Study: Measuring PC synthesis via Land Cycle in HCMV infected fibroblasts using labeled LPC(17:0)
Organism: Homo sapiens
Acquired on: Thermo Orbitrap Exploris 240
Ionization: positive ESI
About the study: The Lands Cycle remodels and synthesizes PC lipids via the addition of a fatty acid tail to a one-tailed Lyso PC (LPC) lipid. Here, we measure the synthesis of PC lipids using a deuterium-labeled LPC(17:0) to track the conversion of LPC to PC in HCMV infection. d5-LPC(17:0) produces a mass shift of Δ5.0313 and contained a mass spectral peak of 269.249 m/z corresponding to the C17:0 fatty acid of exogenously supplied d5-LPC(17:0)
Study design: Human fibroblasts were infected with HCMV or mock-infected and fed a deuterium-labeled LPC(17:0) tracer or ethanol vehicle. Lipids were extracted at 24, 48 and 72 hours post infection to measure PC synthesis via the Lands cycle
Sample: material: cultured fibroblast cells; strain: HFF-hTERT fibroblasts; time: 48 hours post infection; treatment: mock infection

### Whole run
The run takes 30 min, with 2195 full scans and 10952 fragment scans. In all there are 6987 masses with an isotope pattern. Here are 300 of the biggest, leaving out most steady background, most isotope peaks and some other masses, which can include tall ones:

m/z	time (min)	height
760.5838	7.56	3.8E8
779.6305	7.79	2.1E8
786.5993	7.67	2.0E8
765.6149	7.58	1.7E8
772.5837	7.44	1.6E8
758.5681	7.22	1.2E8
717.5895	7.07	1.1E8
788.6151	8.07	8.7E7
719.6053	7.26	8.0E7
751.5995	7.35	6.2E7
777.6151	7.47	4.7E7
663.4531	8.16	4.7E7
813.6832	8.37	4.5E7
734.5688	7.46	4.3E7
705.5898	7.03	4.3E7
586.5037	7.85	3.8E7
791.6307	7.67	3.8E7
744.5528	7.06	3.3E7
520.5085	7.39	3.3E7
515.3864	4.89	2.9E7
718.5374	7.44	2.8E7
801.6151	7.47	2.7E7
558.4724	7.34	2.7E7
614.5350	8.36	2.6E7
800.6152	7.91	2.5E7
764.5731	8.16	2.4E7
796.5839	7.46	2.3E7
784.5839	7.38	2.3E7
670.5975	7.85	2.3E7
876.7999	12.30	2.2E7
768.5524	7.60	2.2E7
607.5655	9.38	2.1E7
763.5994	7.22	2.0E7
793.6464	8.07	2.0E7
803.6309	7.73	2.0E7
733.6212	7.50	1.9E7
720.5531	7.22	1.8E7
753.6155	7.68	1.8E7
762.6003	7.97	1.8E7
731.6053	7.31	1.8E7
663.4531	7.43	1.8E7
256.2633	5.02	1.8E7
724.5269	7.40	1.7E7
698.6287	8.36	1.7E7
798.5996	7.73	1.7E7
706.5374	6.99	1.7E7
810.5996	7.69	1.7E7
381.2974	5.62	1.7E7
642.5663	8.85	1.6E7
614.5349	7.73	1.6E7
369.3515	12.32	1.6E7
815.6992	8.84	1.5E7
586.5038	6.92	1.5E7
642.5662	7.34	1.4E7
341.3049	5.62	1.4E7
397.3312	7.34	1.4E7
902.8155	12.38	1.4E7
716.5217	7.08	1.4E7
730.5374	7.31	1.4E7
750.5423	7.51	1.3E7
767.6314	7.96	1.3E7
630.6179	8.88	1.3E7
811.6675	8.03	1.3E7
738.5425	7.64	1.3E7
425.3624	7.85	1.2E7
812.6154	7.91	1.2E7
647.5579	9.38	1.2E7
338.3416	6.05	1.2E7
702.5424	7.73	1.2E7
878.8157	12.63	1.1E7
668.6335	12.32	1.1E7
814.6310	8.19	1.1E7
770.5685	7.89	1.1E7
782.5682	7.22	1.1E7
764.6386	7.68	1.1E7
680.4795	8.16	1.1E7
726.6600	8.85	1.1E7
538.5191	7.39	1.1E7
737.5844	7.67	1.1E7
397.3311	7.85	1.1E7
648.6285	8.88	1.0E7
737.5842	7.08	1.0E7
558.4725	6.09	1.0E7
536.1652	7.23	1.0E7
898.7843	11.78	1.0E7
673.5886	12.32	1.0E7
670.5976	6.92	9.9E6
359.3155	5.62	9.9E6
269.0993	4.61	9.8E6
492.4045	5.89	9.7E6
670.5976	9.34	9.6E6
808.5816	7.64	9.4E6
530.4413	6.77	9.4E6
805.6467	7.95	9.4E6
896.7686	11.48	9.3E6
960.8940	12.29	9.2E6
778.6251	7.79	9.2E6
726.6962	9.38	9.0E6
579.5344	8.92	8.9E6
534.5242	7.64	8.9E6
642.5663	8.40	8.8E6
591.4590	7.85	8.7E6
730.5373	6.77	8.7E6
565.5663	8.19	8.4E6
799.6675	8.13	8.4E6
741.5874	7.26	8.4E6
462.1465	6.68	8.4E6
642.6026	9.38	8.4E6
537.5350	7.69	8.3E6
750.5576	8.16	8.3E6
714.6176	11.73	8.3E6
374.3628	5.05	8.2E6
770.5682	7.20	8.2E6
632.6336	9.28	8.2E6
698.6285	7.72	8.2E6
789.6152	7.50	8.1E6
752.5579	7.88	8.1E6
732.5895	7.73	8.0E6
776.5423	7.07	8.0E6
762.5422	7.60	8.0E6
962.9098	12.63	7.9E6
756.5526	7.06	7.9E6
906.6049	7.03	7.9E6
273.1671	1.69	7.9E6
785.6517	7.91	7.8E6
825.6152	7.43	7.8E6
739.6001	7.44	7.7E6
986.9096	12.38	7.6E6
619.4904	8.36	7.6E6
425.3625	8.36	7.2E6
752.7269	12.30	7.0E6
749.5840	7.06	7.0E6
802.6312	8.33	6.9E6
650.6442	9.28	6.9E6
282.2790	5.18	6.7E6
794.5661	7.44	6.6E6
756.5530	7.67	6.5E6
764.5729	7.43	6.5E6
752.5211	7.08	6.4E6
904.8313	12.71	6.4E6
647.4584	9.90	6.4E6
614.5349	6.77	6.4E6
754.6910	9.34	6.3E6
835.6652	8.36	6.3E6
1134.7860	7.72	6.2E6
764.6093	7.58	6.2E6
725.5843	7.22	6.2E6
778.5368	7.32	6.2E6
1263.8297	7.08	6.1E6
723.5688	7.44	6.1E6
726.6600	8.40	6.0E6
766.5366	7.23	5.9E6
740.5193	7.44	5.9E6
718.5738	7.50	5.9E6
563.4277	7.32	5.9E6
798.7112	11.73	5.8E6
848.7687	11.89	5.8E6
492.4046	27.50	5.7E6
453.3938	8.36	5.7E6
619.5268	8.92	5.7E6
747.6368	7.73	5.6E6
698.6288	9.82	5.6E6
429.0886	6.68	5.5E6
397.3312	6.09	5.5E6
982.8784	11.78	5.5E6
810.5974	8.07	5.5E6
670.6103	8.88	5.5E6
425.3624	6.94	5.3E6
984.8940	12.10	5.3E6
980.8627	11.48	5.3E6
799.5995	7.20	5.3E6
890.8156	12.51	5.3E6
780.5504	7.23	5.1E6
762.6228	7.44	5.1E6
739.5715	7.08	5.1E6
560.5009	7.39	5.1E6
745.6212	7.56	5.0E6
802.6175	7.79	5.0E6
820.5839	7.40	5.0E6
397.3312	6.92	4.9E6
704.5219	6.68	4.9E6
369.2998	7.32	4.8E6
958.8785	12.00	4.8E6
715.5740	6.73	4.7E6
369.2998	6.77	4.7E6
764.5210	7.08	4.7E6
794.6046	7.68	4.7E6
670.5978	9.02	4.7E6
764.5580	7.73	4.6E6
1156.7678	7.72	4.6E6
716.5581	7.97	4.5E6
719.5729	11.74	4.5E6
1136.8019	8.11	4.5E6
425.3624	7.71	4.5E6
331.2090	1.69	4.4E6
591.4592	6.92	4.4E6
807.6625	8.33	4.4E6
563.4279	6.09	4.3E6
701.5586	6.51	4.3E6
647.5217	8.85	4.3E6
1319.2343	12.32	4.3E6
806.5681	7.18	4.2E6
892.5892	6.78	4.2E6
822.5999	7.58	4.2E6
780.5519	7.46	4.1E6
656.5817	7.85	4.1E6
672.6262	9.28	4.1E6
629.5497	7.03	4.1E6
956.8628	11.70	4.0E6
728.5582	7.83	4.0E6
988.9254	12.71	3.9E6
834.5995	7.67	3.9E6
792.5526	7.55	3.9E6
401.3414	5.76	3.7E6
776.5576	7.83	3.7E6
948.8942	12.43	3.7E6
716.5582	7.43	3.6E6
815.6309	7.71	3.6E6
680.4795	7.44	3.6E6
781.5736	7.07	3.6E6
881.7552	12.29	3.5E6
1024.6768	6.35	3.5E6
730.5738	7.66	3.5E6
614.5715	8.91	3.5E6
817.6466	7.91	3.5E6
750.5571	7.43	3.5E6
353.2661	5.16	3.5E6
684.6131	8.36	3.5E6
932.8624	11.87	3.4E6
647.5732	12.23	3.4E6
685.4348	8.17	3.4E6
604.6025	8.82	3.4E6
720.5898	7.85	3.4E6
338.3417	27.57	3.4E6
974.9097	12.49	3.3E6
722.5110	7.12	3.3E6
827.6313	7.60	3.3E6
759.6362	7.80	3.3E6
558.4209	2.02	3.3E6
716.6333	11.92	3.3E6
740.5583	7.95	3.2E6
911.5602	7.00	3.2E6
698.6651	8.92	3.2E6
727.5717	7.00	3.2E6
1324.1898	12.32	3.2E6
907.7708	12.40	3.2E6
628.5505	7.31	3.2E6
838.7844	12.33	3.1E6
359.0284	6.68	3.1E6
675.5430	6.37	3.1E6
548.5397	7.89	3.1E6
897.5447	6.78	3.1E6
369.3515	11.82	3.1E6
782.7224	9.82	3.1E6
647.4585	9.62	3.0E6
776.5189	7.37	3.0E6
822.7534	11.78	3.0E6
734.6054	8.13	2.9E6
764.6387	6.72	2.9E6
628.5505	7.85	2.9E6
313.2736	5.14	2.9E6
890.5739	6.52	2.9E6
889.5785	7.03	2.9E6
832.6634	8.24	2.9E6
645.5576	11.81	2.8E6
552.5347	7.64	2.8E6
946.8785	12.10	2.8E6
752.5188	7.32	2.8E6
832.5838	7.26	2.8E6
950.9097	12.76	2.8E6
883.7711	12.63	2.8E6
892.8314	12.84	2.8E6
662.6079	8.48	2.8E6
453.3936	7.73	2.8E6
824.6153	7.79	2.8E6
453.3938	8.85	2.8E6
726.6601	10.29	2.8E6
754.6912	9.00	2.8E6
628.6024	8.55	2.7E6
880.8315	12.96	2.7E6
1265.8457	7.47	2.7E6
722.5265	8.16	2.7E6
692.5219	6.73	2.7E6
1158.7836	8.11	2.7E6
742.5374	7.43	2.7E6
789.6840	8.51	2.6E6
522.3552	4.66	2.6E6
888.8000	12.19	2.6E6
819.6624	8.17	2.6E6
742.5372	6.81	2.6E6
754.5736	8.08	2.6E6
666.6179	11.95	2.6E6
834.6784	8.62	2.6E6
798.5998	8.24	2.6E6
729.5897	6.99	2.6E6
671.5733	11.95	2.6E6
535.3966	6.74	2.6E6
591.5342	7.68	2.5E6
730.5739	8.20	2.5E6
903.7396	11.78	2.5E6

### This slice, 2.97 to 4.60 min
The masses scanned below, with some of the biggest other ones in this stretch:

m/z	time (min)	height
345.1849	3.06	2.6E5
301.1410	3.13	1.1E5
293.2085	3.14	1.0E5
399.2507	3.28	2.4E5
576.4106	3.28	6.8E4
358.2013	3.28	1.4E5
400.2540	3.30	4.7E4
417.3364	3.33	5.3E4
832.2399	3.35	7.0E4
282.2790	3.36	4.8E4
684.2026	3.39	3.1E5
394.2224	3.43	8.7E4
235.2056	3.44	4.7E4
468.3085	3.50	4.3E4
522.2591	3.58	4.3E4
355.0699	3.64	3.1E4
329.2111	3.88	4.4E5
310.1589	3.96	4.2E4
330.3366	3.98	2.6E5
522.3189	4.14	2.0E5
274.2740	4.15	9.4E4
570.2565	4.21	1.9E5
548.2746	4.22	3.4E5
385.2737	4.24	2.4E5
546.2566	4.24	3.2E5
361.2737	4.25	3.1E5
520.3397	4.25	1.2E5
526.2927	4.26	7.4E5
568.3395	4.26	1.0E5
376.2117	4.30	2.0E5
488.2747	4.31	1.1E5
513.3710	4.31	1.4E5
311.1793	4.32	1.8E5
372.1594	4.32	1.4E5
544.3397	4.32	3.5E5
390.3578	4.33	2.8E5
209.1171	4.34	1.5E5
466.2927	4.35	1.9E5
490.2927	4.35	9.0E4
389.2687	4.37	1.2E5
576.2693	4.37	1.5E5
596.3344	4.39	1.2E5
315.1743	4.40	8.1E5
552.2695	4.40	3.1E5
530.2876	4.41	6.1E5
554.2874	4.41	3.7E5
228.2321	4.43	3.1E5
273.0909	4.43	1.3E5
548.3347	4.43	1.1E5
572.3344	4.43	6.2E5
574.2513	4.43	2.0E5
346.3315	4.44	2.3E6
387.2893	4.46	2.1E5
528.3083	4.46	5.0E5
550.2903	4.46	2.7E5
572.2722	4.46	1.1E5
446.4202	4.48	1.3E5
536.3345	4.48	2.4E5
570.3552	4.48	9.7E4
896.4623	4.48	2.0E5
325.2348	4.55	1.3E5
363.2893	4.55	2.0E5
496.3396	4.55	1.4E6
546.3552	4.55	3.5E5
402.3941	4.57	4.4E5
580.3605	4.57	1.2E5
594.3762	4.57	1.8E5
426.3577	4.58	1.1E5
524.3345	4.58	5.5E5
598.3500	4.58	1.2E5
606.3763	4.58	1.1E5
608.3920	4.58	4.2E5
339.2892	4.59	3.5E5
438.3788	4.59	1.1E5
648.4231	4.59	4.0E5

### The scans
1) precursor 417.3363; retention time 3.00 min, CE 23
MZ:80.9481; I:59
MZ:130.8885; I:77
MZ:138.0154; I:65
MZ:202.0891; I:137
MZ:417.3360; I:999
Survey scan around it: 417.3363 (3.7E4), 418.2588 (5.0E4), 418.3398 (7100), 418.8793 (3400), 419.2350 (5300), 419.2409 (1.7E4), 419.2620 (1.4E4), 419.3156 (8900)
Tentative composition C27H45O3+. A better scan would help confirm this.

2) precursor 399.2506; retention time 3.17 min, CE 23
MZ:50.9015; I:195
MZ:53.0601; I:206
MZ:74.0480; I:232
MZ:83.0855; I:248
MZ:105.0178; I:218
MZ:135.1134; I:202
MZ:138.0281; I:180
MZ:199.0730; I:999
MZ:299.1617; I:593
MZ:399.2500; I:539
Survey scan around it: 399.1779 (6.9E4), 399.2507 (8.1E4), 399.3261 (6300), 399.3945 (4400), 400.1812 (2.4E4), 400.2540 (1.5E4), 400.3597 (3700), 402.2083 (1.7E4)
Tentatively Tri(butoxyethyl)phosphate, CCCCOCCOP(=O)(OCCOCCCC)OCCOCCCC (C18H39O7P, [M+H]+). Likely class: Organic phosphoric acids and derivatives.
Fragment ions: 399.2500: C18H40O7P+ precursor; 299.1617: C12H28O6P+; 199.0730: C6H16O5P+; 105.0178: C3H5O4+; 83.0855: C6H11+
Candidates for C18H39O7P [M+H]+, with the chance of each: Tri(butoxyethyl)phosphate, CCCCOCCOP(=O)(OCCOCCCC)OCCOCCCC 0.75; tris[1-(2-methylpropoxy)ethyl] phosphate, CC(C)COC(C)OP(=O)(OC(C)OCC(C)C)OC(C)OCC(C)C 0.07; none of these 0.18

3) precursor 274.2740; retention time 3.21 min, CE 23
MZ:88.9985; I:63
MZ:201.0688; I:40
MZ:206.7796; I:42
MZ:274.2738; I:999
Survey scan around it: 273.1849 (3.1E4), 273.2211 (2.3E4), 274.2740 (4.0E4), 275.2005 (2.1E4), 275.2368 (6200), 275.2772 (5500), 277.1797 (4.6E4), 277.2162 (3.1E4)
Tentative composition C16H36NO2+.

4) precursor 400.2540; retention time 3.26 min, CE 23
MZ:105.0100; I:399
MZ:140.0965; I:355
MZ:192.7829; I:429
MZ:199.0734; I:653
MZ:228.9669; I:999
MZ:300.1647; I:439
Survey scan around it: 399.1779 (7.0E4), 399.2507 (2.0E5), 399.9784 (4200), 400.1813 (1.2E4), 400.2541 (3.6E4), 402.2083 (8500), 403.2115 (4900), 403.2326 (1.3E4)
Ion formula C18H40O7P+; adduct and structure open. What was isolated is the M+1 isotope of that ion.

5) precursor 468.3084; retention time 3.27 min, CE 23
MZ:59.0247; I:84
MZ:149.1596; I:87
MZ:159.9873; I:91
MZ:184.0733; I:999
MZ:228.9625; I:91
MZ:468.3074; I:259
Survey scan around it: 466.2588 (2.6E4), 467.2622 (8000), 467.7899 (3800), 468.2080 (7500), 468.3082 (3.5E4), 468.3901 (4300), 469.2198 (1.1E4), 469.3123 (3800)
Ion formula C22H47NO7P+; adduct and structure open. Likely class: Glycerophospholipids.
Fragment ions: 468.3074: C22H47NO7P+ precursor; 184.0733: C5H15NO4P+

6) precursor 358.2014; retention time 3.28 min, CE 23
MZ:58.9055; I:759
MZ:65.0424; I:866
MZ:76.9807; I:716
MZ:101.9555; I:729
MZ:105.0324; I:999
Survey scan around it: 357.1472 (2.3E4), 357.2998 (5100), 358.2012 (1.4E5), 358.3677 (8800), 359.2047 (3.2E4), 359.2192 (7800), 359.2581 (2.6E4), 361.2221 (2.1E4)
Tentative composition C21H28NO4+. A better scan would help confirm this.

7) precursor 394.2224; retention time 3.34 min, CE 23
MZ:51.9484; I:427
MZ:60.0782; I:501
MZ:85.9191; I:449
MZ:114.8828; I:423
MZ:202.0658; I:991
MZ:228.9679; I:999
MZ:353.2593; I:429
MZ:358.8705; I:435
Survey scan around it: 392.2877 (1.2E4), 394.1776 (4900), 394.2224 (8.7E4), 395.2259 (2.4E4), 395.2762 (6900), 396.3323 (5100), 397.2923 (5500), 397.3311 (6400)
Tentative composition C21H32NO6+. This ion alone may not settle the call. Some main peaks are unassigned, so the spectrum may be mixed.

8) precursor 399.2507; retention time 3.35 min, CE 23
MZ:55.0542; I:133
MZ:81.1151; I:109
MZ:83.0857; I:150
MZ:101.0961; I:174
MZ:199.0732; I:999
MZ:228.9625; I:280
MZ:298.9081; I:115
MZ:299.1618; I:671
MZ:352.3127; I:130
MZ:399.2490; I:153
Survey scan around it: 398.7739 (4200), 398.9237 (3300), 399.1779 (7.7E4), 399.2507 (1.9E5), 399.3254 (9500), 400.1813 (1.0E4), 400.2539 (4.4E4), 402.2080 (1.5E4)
Formula C18H39O7P, ion [M+H]+. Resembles Tri(butoxyethyl)phosphate (CCCCOCCOP(=O)(OCCOCCCC)OCCOCCCC) but not peak for peak; possibly an isomer. Belongs to Organic acids and derivatives / Organic phosphoric acids and derivatives.
Fragment ions: 399.2490: C18H40O7P+ precursor; 299.1618: C12H28O6P+; 199.0732: C6H16O5P+; 101.0961: C6H13O+; 83.0857: C6H11+; 55.0542: C4H7+

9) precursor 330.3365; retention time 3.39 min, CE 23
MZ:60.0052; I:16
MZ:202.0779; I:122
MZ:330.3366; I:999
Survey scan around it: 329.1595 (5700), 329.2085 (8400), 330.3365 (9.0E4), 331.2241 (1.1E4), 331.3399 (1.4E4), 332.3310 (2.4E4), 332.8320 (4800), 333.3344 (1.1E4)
Tentative composition C20H44NO2+. A better scan would help confirm this.

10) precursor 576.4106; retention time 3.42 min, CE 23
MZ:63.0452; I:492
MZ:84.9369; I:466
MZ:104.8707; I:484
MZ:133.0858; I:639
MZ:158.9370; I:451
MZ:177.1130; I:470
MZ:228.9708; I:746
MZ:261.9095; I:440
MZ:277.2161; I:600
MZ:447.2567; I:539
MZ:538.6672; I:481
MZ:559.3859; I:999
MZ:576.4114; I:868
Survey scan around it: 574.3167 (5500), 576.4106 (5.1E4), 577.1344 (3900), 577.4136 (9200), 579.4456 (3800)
Ion formula C30H58NO9+; adduct and structure open. A better scan would help confirm this.

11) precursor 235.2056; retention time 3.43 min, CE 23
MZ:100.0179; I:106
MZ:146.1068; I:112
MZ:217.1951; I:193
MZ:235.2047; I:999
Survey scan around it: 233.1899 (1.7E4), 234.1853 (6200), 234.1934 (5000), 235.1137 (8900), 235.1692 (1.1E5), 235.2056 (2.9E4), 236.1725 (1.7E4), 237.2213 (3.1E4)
Tentative composition C16H27O+. The spectrum may be mixed.

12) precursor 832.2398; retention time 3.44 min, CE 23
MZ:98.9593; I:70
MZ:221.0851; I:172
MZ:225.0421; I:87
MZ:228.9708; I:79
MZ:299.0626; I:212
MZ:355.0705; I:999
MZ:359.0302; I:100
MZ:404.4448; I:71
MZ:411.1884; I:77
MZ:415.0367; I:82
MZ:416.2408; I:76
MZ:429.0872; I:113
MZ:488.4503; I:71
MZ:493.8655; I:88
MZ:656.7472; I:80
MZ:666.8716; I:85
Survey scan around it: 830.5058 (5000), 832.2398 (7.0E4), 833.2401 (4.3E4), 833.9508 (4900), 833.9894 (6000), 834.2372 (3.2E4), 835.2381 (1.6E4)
Likely siloxane background ion. A better scan would help confirm this.

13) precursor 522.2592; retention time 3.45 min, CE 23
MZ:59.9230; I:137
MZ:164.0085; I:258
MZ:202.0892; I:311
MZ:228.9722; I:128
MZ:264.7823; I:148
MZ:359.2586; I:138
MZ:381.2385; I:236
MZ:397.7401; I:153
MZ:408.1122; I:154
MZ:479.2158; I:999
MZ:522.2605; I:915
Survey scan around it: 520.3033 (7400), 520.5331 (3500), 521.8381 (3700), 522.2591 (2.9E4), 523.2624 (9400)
C25H42NNaO7P+; most likely C25H42NO7P as [M+Na]+. No structure assigned. A better scan would help confirm this.
Fragment ions: 522.2605: C25H42NNaO7P+ precursor; 479.2158: C23H37NaO7P+; 359.2586: C23H35O3+; 164.0085: C2H8NNaO4P+

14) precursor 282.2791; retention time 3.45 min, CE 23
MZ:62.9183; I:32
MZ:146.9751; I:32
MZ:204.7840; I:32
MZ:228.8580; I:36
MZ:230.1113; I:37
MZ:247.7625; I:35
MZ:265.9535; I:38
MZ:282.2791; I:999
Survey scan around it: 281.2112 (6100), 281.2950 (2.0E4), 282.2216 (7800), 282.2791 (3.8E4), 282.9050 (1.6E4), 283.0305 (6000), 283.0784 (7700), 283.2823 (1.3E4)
Tentative composition C18H36NO+.

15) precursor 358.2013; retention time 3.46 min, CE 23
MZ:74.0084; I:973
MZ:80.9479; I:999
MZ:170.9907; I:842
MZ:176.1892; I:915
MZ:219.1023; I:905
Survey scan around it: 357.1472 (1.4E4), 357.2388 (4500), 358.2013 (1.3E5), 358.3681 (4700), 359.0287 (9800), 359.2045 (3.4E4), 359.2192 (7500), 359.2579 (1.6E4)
Tentative composition C21H28NO4+.

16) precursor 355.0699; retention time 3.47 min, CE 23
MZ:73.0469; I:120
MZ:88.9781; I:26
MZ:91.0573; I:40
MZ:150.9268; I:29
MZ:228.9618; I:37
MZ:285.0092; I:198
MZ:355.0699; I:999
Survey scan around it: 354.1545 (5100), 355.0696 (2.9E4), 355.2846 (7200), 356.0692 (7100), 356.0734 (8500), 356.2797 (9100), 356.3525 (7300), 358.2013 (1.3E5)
Likely siloxane background ion.

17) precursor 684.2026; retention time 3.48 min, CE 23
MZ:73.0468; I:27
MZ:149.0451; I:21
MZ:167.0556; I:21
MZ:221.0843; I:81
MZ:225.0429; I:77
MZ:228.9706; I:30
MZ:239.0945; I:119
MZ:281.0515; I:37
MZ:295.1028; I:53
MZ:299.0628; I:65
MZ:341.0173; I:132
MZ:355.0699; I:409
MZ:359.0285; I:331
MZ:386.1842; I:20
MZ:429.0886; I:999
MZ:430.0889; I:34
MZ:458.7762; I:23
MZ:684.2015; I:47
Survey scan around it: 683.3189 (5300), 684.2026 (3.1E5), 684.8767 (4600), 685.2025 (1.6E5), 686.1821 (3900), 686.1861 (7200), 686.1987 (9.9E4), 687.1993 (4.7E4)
Likely siloxane background ion.

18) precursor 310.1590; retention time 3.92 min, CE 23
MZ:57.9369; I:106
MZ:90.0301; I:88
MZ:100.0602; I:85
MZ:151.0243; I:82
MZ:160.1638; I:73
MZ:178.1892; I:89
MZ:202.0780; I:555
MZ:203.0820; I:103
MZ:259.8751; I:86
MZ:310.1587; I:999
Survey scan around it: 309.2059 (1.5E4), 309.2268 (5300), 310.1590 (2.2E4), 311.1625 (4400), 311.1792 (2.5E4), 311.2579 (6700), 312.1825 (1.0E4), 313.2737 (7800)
Tentative formulas, best first: C23H20N+, score 0.11.

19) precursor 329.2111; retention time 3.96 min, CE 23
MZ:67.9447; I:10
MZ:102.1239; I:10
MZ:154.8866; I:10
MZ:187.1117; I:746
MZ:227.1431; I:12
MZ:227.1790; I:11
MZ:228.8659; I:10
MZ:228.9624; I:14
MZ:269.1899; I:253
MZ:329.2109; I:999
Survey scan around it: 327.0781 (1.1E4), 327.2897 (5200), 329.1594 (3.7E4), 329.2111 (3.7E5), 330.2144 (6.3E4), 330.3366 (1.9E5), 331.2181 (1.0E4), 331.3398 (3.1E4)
Ion formula C21H29O3+; adduct and structure open. Likely class: Prenol lipids.
Fragment ions: 329.2109: C21H29O3+ precursor; 269.1899: C19H25O+; 187.1117: C13H15O+

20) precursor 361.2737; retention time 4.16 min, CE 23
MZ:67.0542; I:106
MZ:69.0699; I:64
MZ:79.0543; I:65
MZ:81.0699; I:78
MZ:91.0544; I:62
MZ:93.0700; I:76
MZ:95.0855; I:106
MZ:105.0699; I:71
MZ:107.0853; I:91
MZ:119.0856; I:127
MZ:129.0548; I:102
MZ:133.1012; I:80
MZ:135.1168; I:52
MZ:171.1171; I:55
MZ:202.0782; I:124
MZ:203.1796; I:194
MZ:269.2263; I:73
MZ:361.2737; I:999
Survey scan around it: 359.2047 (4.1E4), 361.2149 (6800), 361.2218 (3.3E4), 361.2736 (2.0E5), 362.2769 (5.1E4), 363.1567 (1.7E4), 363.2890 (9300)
Ion formula C23H37O3+; adduct and structure open.
Fragment ions: 361.2737: C23H37O3+ precursor; 269.2263: C20H29+; 203.1796: C15H23+; 171.1171: C13H15+; 135.1168: C10H15+; 133.1012: C10H13+; 129.0548: C6H9O3+; 119.0856: C9H11+; 107.0853: C8H11+; 105.0699: C8H9+; 95.0855: C7H11+; 93.0700: C7H9+; 91.0544: C7H7+; 81.0699: C6H9+; 79.0543: C6H7+; 69.0699: C5H9+; 67.0542: C5H7+

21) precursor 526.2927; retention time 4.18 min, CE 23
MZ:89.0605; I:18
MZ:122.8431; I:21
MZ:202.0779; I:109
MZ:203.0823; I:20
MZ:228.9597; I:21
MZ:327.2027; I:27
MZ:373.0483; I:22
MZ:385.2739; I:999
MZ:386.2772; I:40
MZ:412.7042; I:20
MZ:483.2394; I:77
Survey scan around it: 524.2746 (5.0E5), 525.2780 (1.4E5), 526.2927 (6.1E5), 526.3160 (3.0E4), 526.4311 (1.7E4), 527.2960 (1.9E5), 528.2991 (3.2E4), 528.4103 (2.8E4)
Level 3: LPE 22:6 | C27H44NO7P | [M+H]+.
Fragment ions: 385.2739: C25H37O3+

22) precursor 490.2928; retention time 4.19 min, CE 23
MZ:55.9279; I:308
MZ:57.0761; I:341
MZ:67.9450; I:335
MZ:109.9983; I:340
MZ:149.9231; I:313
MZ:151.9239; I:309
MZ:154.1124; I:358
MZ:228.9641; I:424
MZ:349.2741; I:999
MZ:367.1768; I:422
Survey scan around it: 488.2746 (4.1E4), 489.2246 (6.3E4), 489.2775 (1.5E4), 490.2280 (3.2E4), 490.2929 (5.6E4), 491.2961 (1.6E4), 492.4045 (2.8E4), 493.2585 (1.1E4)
[M+H]+ of LPE 19:3, C24H44NO7P (rule-based lipid annotation).
Fragment ions: 349.2741: C22H37O3+

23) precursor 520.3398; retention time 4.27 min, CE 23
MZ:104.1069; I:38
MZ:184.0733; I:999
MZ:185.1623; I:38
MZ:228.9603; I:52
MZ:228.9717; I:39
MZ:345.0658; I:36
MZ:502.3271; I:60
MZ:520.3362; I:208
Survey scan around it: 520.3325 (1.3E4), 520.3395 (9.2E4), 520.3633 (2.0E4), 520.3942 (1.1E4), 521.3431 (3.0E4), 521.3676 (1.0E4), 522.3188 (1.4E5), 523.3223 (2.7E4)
lysophosphatidylcholine; LPC 18:2; C26H50NO7P; [M+H]+.
Fragment ions: 520.3362: C26H51NO7P+ precursor; 184.0733: C5H15NO4P+

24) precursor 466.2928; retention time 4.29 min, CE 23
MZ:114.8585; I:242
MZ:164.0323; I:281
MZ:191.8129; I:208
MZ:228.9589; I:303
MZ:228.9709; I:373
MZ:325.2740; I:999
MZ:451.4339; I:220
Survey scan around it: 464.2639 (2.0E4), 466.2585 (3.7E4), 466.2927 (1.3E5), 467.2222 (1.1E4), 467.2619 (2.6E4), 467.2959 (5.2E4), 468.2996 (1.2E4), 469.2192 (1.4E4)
Lipid: LPE 17:1 (C22H44NO7P, [M+H]+).
Fragment ions: 325.2740: C20H37O3+

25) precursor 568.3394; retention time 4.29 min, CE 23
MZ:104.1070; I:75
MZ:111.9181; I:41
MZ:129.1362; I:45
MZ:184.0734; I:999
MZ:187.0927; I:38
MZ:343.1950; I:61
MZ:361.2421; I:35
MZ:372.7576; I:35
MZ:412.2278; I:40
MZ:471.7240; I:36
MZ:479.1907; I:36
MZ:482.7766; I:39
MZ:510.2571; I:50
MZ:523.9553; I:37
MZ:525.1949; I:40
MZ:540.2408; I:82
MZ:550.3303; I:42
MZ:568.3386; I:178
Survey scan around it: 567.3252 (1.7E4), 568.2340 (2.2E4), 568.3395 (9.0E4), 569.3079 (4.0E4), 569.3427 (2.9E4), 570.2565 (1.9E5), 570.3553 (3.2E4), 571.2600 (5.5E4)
lysophosphatidylcholine; LPC 22:6; C30H50NO7P; [M+H]+. The chain is known only by its carbons and double bonds.
Fragment ions: 568.3386: C30H51NO7P+ precursor; 550.3303: C30H49NO6P+; 184.0734: C5H15NO4P+; 104.1070: C5H14NO+

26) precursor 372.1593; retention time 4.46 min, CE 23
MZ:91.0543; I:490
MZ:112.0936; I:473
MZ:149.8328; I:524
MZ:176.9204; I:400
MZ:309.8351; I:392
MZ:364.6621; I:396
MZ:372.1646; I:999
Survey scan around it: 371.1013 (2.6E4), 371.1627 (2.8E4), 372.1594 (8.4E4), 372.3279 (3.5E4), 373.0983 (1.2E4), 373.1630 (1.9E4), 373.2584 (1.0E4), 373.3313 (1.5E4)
Tentative composition C24H22NO3+. A better scan would help confirm this.

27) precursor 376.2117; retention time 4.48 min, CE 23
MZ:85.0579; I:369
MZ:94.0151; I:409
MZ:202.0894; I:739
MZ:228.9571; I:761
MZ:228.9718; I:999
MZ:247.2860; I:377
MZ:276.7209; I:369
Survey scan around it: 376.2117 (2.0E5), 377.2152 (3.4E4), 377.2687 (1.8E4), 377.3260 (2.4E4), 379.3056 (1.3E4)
Tentative composition C21H30NO5+. This ion alone may not settle the call. Some main peaks are unassigned, so the spectrum may be mixed.

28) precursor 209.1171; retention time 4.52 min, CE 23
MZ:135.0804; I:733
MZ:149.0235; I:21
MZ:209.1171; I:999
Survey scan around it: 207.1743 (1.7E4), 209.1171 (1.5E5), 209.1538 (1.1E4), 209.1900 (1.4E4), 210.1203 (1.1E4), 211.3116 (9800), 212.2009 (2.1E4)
C12H17O3+; most likely C12H16O3 as [M+H]+. No structure assigned.
Fragment ions: 209.1171: C12H17O3+ precursor; 135.0804: C9H11O+

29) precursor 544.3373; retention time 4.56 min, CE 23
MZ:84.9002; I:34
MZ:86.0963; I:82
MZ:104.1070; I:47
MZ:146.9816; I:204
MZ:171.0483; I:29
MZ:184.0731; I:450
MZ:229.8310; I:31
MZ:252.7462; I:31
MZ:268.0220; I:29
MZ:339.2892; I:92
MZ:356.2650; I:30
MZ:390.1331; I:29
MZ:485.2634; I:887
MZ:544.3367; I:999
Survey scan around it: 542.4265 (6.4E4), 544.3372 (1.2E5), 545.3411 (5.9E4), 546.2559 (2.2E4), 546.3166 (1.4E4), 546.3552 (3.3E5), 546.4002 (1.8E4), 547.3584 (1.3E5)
C26H52NNaO7P+; most likely C26H52NO7P as [M+Na]+. No structure assigned.
Fragment ions: 544.3367: C26H52NNaO7P+ precursor; 485.2634: C23H43NaO7P+; 339.2892: C21H39O3+; 146.9816: C2H5NaO4P+; 104.1070: C5H14NO+; 86.0963: C5H12N+

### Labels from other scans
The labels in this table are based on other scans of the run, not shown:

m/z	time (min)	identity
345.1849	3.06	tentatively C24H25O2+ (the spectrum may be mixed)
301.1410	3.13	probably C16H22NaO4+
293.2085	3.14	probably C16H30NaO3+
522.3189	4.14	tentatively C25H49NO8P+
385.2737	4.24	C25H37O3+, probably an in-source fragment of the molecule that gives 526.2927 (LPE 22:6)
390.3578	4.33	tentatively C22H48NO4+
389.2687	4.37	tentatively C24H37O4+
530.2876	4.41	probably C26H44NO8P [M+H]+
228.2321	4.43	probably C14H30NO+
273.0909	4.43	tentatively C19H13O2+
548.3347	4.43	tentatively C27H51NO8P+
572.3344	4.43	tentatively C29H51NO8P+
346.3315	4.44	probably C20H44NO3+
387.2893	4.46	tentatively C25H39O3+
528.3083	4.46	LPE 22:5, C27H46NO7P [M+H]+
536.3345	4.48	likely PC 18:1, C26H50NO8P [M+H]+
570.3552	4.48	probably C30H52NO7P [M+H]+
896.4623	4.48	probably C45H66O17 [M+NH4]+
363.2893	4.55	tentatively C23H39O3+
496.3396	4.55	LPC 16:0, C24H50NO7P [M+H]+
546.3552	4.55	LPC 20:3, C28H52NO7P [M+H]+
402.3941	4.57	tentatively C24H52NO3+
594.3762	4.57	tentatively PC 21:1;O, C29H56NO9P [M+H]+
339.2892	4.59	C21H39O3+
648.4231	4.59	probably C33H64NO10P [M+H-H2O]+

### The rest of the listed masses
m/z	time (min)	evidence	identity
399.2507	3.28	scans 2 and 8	tentatively Tri(butoxyethyl)phosphate, C18H39O7P [M+H]+, usually a lab contaminant
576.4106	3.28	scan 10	probably C30H58NO9+
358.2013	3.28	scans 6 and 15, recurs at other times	tentatively C21H28NO4+ (perhaps background, or a peak's tail)
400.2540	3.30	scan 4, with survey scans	probably an isotope peak of 399.2507
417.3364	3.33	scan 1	tentatively C27H45O3+
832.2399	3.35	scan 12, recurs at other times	probably a siloxane background ion (perhaps background, or a peak's tail)
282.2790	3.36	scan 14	tentatively C18H36NO+
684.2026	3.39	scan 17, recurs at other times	probably a siloxane background ion (perhaps background, or a peak's tail)
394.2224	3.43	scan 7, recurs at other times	tentatively C21H32NO6+ (the spectrum may be mixed) (perhaps background, or a peak's tail)
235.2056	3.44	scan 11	tentatively C16H27O+ (the spectrum may be mixed)
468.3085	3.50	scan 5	C22H47NO7P+
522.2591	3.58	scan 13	probably C25H42NO7P [M+Na]+
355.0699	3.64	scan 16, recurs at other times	probably a siloxane background ion (perhaps background, or a peak's tail)
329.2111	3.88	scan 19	C21H29O3+
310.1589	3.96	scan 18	not assigned
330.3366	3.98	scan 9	tentatively C20H44NO2+
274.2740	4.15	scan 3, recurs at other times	tentatively C16H36NO2+ (perhaps background, or a peak's tail)
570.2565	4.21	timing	probably [M+2Na-H]+ of the molecule that gives 526.2927 (LPE 22:6)
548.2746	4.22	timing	probably [M+Na]+ of the molecule that gives 526.2927 (LPE 22:6)
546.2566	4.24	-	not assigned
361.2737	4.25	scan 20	C23H37O3+
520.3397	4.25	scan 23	LPC 18:2, C26H50NO7P [M+H]+
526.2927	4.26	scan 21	LPE 22:6, C27H44NO7P [M+H]+
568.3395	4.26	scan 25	LPC 22:6, C30H50NO7P [M+H]+
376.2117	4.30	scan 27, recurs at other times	tentatively C21H30NO5+ (the spectrum may be mixed) (perhaps background, or a peak's tail)
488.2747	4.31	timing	probably [M+Na]+ of the molecule that gives 466.2927 (LPE 17:1)
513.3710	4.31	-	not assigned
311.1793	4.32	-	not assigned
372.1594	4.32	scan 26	tentatively C24H22NO3+
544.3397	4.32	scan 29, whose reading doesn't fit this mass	not assigned
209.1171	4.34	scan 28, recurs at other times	probably C12H16O3 [M+H]+ (perhaps background, or a peak's tail)
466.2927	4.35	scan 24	LPE 17:1, C22H44NO7P [M+H]+
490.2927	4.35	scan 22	LPE 19:3, C24H44NO7P [M+H]+
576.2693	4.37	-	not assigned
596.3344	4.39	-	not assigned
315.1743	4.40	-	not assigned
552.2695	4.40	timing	probably [M+Na]+ of the molecule that gives 530.2876 (C26H44NO8P)
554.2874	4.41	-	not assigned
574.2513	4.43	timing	probably [M+2Na-H]+ of the molecule that gives 530.2876 (C26H44NO8P)
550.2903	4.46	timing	probably [M+Na]+ of the molecule that gives 528.3083 (LPE 22:5)
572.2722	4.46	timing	probably [M+2Na-H]+ of the molecule that gives 528.3083 (LPE 22:5)
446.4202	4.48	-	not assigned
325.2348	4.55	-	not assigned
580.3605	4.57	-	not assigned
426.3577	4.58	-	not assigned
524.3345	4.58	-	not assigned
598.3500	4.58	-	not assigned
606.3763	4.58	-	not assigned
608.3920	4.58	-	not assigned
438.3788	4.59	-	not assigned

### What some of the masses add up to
- At 4.26 min, 4 masses probably come from one molecule, LPE 22:6 (C27H44NO7P): 526.2927 [M+H]+, 548.2746 [M+Na]+, 570.2565 [M+2Na-H]+ and 385.2737 fragment.
- At 4.35 min, 2 masses probably come from one molecule, LPE 17:1 (C22H44NO7P): 466.2927 [M+H]+ and 488.2747 [M+Na]+.
- At 4.41 min, 3 masses probably come from one molecule, C26H44NO8P: 530.2876 [M+H]+, 552.2695 [M+Na]+ and 574.2513 [M+2Na-H]+.
- At 4.46 min, 3 masses probably come from one molecule, LPE 22:5 (C27H46NO7P): 528.3083 [M+H]+, 550.2903 [M+Na]+ and 572.2722 [M+2Na-H]+.